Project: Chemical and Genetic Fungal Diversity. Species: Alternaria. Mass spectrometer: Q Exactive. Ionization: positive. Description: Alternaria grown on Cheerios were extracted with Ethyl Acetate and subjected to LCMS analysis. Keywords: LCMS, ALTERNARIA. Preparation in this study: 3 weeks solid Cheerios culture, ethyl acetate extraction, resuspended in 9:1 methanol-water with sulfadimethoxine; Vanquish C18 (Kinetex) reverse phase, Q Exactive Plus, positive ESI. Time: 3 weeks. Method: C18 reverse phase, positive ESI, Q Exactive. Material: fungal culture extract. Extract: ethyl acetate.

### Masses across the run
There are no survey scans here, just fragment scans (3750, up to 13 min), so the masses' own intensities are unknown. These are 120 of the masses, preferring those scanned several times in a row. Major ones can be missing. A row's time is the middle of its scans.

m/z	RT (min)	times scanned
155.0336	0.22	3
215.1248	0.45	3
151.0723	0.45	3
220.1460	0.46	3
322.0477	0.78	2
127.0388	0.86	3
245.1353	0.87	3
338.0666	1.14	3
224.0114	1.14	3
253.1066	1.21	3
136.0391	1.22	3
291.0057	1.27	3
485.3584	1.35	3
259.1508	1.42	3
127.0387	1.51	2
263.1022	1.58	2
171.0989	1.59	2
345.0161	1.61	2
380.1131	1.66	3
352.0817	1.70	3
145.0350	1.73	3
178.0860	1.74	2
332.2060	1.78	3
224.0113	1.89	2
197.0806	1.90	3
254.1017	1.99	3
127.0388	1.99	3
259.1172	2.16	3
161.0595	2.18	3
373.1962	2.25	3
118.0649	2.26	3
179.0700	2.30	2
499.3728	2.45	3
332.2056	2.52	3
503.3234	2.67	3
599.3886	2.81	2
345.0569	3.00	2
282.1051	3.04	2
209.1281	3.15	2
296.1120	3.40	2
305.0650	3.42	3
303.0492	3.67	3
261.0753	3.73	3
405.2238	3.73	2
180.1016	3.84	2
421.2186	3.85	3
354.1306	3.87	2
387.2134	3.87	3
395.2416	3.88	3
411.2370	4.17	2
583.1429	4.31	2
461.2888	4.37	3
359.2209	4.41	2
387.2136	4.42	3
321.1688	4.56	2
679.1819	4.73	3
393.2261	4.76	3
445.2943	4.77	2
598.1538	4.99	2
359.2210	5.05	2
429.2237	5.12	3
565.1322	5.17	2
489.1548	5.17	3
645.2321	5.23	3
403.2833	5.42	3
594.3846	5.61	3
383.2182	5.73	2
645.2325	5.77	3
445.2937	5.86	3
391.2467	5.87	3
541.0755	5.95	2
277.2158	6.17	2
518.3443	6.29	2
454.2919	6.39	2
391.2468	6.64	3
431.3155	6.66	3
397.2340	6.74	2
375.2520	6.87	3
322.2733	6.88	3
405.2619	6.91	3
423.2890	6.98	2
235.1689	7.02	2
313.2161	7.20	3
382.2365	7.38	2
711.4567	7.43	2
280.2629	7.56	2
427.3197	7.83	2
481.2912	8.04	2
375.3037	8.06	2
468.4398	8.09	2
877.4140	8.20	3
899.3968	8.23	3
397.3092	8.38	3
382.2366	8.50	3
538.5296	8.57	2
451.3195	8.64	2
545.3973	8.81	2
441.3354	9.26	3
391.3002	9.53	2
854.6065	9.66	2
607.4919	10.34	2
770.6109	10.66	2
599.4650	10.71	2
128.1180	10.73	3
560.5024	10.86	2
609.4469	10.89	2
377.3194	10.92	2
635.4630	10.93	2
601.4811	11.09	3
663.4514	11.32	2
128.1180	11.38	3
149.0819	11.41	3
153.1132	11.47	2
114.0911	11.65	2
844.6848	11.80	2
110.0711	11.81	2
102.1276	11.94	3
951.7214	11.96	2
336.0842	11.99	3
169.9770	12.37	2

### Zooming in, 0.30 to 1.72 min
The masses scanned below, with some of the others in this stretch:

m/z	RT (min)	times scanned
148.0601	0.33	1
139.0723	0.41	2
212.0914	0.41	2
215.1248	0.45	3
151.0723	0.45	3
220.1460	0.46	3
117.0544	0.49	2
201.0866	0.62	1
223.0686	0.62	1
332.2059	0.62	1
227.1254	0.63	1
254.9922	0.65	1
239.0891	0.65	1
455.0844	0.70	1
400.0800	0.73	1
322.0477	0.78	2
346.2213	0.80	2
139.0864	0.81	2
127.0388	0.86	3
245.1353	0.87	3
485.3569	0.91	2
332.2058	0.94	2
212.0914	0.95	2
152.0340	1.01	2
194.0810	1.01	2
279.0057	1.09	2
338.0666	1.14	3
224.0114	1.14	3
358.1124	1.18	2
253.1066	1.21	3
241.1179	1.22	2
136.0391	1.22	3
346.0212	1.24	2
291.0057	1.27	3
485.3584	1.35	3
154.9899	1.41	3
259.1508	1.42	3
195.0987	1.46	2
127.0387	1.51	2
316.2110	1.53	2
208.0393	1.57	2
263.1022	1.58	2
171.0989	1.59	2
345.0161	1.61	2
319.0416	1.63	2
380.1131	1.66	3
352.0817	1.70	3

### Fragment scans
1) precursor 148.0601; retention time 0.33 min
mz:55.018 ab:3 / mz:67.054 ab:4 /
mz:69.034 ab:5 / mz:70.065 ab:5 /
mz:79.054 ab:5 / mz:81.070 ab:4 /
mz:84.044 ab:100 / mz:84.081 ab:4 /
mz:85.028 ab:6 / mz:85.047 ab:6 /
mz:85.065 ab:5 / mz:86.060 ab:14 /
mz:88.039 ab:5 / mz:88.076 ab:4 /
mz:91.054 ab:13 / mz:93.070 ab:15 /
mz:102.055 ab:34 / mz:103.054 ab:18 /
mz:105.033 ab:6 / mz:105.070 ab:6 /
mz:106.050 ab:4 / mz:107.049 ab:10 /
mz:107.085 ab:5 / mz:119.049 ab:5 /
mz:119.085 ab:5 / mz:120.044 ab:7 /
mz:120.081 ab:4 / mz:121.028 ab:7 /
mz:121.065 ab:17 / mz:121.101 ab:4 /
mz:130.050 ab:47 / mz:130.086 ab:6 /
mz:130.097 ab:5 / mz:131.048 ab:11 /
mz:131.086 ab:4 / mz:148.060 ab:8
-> Ion C5H10NO4+, likely [M+H]+ of C5H9NO4; structure open. Estimated probability 0.97.
Candidates for C5H9NO4 [M+H]+, with the chance of each: glutamic acid, NC(CCC(=O)O)C(=O)O, p=24% | none of these, p=76%

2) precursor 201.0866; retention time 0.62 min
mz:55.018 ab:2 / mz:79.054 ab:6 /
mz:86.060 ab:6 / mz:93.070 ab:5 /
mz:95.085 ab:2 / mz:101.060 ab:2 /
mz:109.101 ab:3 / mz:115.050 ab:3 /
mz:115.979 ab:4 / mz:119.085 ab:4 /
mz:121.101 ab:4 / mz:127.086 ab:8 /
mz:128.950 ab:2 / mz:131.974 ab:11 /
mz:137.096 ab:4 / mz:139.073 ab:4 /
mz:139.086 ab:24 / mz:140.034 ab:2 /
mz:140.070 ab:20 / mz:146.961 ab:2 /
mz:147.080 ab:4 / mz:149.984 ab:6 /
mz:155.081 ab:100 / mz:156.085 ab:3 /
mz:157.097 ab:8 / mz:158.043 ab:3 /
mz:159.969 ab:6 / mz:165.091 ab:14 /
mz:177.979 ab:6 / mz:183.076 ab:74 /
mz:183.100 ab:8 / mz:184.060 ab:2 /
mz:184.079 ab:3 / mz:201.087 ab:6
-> Fragments: 183.076 C8H11N2O3+, 155.081 C7H11N2O2+, 140.070 C7H10NO2+, 139.086 C7H11N2O+. Ion C8H13N2O4+, likely [M+H]+ of C8H12N2O4; structure open. Estimated probability 0.76.

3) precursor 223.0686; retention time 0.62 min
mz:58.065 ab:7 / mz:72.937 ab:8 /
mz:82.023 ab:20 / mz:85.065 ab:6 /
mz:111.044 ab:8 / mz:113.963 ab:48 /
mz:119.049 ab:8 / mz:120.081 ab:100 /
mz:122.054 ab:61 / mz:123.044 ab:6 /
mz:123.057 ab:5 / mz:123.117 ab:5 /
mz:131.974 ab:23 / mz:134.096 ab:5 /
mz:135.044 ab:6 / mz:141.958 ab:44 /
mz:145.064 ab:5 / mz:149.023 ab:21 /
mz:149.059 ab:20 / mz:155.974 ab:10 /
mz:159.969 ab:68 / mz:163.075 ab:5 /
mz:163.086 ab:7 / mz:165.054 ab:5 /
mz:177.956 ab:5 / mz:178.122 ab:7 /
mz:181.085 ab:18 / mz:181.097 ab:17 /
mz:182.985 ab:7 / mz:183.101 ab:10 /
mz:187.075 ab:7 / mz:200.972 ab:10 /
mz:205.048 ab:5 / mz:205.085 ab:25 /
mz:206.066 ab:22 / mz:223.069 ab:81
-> Comes out with scan 2, and together they fit one molecule, C8H12N2O4, as [M+H]+ there and [M+Na]+ here. So this ion is probably C8H12N2NaO4+.

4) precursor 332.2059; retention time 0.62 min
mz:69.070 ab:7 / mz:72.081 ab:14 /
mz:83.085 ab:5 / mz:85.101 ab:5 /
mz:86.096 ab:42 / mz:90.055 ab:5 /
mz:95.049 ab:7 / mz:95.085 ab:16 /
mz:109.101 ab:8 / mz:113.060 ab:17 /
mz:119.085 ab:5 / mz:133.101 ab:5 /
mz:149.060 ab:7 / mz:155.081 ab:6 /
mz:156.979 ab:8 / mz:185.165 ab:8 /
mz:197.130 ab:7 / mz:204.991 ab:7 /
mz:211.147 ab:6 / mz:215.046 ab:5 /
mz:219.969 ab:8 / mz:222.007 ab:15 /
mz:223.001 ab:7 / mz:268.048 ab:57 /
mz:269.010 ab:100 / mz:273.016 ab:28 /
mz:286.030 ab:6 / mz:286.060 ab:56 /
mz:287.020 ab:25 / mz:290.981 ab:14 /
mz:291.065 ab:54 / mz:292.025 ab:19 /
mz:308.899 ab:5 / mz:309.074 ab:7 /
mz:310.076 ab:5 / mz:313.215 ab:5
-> Best ion formula, uncertain: C16H30NO6+. A better scan would help confirm this.

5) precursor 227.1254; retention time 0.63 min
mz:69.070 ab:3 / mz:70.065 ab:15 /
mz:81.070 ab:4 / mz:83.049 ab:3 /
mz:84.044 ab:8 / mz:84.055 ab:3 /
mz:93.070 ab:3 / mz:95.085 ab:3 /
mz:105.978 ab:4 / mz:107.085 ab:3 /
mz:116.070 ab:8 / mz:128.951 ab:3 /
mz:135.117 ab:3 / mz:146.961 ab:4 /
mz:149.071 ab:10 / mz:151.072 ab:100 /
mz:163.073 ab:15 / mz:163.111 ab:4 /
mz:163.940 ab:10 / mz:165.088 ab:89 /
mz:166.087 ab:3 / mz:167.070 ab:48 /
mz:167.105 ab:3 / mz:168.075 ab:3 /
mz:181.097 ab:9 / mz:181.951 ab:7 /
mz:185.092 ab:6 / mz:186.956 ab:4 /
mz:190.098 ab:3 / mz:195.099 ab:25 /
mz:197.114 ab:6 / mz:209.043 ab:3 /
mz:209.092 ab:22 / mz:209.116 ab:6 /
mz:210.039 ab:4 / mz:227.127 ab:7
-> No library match. Formula: undetermined. Precursor loses CH4O to 195.099. Low-mass fragments fit 70.065 C4H8N+.

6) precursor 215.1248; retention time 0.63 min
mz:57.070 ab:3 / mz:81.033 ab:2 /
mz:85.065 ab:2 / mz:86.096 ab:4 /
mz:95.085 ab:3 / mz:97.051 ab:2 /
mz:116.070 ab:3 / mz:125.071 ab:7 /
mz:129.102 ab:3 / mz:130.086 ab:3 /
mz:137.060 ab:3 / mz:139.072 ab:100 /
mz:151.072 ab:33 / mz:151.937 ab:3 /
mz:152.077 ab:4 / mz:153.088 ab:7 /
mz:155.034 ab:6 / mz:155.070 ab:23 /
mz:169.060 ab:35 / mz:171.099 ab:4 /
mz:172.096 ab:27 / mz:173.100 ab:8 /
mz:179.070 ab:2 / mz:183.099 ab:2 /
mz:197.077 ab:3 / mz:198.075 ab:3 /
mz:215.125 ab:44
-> Best ion formula, uncertain: C7H15N6O2+. Estimated probability 0.59.
Candidates for C7H14N6O2 [M+H]+, with the chance of each: 2-N,4-N-bis(methoxymethyl)-1,3,5-triazine-2,4,6-triamine, COCNc1nc(N)nc(NCOC)n1, p=20% | 2-N,2-N-bis(methoxymethyl)-1,3,5-triazine-2,4,6-triamine, COCN(COC)c1nc(N)nc(N)n1, p=9% | none of these, p=71%

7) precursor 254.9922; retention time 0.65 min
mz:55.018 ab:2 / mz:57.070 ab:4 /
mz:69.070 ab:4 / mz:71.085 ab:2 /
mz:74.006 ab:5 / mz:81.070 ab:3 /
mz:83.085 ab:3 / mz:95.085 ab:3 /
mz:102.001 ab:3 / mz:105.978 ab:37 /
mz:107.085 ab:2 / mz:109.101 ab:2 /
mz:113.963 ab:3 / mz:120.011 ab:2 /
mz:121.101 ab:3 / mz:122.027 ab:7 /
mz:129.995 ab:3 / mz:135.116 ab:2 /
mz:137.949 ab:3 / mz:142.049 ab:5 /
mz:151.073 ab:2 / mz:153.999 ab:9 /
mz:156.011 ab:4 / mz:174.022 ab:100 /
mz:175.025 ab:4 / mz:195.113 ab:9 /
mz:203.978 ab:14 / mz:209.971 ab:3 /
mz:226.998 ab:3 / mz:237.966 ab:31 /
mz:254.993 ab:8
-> Ion C6H11N2O3S3+, likely [M+H]+ of C6H10N2O3S3; structure open. Estimated probability 0.74.
Candidates for C6H10N2O3S3 [M+H]+, with the chance of each: NC1CSSSCC(C(=O)O)NC1=O (in silico), p=11% | none of these, p=89%

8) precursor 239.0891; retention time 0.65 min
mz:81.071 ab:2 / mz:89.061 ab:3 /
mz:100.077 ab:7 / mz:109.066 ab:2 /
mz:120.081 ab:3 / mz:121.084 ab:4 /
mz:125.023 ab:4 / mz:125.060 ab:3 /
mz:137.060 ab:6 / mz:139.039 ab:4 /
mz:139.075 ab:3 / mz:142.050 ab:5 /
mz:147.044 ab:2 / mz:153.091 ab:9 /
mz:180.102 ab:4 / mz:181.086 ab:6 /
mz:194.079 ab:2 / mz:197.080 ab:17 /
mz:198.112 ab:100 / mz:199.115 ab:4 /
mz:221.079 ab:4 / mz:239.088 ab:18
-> Best ion formula, uncertain: C10H16NaO5+. This ion alone may not settle the call. Much of the strong signal is not assigned to this ion.

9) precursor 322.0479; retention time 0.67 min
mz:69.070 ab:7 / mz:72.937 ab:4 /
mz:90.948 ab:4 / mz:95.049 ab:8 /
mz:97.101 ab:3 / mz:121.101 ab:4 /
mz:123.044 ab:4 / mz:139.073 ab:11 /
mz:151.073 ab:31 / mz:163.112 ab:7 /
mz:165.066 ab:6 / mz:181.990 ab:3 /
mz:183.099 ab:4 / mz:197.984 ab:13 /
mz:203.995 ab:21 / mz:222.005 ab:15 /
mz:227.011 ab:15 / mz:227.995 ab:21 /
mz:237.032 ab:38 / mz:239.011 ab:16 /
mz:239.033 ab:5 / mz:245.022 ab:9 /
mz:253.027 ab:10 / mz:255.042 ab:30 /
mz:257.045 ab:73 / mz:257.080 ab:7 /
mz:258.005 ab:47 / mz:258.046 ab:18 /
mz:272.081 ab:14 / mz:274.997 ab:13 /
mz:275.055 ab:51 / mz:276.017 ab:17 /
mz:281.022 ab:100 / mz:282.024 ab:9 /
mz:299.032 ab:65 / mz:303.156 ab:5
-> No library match. Formula: undetermined. Low-mass fragments fit 95.049 C6H7O+, 69.070 C5H9+.

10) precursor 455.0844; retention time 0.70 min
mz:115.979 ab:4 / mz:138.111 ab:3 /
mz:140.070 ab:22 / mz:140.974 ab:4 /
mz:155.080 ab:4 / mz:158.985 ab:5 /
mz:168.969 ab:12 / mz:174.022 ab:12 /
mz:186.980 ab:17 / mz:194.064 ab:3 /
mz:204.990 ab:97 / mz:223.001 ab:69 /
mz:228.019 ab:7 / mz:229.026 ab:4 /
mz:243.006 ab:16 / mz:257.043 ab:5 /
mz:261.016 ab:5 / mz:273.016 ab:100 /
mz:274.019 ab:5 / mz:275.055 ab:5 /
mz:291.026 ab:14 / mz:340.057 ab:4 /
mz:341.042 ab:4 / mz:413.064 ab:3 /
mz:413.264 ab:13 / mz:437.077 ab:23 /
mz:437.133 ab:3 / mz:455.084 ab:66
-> Level 4: C15H13F2N8O7+.

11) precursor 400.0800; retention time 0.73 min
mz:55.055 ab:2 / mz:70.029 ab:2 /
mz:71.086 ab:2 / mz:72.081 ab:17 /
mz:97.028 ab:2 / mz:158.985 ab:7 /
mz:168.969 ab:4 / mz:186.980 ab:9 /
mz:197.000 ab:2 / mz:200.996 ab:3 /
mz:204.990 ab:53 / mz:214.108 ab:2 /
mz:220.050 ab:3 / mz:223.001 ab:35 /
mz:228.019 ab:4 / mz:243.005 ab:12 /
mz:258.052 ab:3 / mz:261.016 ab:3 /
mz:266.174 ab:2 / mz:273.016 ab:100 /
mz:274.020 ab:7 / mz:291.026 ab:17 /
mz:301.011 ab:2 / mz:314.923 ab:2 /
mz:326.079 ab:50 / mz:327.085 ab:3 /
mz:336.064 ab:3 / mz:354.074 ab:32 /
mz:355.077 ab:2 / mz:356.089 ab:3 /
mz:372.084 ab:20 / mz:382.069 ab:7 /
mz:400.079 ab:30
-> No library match. Formula: undetermined. Precursor loses CO to 372.084, CH2O2 to 354.074, C2H2O3 to 326.079. Low-mass fragments fit 72.081 C4H10N+.

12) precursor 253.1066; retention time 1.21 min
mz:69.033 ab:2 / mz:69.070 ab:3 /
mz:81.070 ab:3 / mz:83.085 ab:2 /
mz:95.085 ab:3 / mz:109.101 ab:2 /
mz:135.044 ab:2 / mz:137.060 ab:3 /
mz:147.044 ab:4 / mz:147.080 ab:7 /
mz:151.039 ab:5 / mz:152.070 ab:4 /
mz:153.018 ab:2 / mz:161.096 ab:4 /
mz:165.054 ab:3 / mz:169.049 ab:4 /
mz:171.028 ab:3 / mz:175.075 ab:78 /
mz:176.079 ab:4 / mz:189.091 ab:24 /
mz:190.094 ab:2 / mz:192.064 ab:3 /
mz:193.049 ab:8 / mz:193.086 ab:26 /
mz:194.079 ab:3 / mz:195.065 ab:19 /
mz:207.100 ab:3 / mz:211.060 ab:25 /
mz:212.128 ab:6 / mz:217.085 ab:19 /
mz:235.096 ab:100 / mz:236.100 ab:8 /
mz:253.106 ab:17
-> Fragment formulas: 235.096 C13H15O4+, 193.086 C11H13O3+, 175.075 C11H11O2+. Level 3: related to the [M+H]+ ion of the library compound, CC1(O)CC(=O)OC2Cc3c(O)cc(O)cc3OC21, with +H2 -O (-13.9793 Da). Ion C13H17O5+, neutral C13H16O5. The formula is firmer than the structure.

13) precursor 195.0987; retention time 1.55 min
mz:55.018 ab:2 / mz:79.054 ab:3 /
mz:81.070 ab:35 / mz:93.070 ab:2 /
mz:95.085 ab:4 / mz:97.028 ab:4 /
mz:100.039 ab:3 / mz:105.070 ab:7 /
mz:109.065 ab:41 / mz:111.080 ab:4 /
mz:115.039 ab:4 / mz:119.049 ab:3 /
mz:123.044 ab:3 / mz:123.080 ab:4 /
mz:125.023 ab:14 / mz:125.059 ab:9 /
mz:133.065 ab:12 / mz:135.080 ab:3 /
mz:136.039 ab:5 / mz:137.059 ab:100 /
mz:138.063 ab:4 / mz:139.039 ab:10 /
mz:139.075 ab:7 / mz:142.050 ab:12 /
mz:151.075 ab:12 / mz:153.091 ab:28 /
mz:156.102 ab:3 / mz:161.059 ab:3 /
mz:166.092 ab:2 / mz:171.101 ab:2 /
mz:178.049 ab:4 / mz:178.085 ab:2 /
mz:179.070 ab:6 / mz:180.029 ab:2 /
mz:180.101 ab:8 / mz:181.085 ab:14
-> Ion C9H16NaO3+, likely [M+Na]+ of C9H16O3; structure open.

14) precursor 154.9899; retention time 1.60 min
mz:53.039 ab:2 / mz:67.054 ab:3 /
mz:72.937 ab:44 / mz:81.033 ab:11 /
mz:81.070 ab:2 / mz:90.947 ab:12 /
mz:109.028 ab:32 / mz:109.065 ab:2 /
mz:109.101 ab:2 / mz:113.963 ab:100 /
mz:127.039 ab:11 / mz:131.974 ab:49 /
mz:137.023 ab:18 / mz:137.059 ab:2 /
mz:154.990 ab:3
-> Probably not a sample metabolite as such: iron adduct ion, FeC4H7N2O+. Estimated probability 0.93.

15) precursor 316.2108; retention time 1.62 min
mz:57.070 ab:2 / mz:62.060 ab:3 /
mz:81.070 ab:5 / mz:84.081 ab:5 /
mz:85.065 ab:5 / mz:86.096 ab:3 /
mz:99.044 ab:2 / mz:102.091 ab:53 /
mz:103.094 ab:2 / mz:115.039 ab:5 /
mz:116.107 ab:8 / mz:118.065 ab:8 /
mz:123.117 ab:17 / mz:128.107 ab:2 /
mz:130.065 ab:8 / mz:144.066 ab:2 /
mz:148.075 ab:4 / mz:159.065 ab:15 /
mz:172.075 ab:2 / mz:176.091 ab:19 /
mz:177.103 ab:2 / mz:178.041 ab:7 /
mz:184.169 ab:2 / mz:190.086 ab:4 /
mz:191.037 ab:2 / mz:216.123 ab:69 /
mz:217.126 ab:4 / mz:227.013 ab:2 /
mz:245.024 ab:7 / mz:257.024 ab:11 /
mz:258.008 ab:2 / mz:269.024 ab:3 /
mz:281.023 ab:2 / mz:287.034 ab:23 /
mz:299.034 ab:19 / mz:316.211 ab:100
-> Assigned product ions: 216.123 C10H18NO4+, 102.091 C5H12NO+. [M+H]+ of C16H29NO5; a weak lead is COC(=O)CCC(=O)OCCN1C(C)(C)CC(O)CC1(C)C or something close to it. Estimated probability 0.51.
Candidates for C16H29NO5 [M+H]+, with the chance of each: COC(=O)CCC(=O)OCCN1C(C)(C)CC(O)CC1(C)C, p=28% | C=C(CC(=O)OC)OOCCN1C(C)(C)CC(O)CC1(C)C, p=12% | COC(=O)CCC(=O)OCCN1C(C)(C)CCC(O)C1(C)C, p=5% | none of these, p=55%

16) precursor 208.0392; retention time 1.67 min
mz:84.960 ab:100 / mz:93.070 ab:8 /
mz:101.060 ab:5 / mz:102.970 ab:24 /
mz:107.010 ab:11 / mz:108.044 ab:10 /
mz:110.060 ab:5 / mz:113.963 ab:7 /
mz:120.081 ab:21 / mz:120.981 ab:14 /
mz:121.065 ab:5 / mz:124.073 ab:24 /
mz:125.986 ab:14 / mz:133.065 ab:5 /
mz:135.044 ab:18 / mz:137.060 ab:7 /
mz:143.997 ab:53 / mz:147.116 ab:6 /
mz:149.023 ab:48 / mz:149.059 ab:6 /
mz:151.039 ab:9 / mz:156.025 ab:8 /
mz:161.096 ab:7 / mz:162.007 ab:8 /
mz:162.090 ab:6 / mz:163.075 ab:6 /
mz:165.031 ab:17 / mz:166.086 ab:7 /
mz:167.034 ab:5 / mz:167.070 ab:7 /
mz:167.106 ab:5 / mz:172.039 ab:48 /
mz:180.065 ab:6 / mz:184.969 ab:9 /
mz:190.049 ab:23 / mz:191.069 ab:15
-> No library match. Formula: undetermined.

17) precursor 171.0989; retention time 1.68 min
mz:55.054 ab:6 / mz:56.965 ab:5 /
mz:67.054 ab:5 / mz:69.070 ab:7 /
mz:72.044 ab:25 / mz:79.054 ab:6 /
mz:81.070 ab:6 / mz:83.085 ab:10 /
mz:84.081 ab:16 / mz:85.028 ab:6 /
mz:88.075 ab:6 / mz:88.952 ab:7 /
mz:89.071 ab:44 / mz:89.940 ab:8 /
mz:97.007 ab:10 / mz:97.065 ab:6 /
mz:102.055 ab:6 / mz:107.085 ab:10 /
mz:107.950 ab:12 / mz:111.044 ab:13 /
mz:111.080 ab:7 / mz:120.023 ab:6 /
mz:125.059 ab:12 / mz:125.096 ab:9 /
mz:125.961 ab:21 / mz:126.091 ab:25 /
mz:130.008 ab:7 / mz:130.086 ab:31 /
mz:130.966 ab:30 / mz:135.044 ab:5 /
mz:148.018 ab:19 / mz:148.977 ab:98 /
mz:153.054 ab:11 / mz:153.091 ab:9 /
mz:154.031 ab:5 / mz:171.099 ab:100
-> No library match. Formula: undetermined. Low-mass fragments fit 130.086 C6H12NO2+, 126.091 C7H12NO+, 125.059 C7H9O2+, 111.044 C6H7O2+, 102.055 C4H8NO2+.

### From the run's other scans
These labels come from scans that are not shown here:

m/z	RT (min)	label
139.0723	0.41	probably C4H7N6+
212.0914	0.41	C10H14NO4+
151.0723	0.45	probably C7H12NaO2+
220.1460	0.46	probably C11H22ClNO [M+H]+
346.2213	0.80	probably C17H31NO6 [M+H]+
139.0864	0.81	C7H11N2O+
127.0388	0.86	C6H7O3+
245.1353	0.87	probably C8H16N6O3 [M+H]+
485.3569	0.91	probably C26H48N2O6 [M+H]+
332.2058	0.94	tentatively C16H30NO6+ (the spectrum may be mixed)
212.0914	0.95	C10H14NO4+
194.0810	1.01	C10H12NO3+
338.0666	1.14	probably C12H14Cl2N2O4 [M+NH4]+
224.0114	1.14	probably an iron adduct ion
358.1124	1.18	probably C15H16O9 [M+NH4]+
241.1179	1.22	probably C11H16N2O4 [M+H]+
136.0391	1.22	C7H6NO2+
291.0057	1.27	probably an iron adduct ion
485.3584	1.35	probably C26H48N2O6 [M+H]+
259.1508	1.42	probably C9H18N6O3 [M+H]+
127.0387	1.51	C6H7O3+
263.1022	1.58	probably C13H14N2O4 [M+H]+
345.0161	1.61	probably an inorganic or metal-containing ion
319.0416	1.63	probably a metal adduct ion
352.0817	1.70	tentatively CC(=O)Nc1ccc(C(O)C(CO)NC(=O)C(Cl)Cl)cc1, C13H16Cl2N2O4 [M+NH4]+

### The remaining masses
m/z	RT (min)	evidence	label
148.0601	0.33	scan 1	probably C5H9NO4 [M+H]+
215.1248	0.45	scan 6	tentatively C7H15N6O2+
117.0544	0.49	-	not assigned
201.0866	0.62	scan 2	probably C8H12N2O4 [M+H]+
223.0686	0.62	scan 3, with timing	probably [M+Na]+ of the molecule that gives 201.0866 (C8H12N2O4)
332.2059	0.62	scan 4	tentatively C16H30NO6+
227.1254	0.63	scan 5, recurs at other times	not assigned (perhaps background, or a peak's tail)
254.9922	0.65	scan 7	probably C6H10N2O3S3 [M+H]+
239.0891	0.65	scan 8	tentatively C10H16NaO5+ (the spectrum may be mixed)
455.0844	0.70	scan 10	C15H13F2N8O7+
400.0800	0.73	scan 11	not assigned
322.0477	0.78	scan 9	not assigned
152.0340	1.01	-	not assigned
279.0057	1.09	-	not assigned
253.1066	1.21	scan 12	probably C13H16O5 [M+H]+
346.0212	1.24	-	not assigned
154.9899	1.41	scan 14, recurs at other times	probably an iron adduct ion (perhaps background, or a peak's tail)
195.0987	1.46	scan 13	probably C9H16O3 [M+Na]+
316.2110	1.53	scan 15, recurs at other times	tentatively COC(=O)CCC(=O)OCCN1C(C)(C)CC(O)CC1(C)C or an isomer, C16H29NO5 [M+H]+, usually a lab contaminant (perhaps background, or a peak's tail)
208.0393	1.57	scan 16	not assigned
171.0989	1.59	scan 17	not assigned
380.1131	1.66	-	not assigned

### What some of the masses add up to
- At 0.62 min, 2 masses probably come from one molecule, C8H12N2O4: 201.0866 [M+H]+ and 223.0686 [M+Na]+.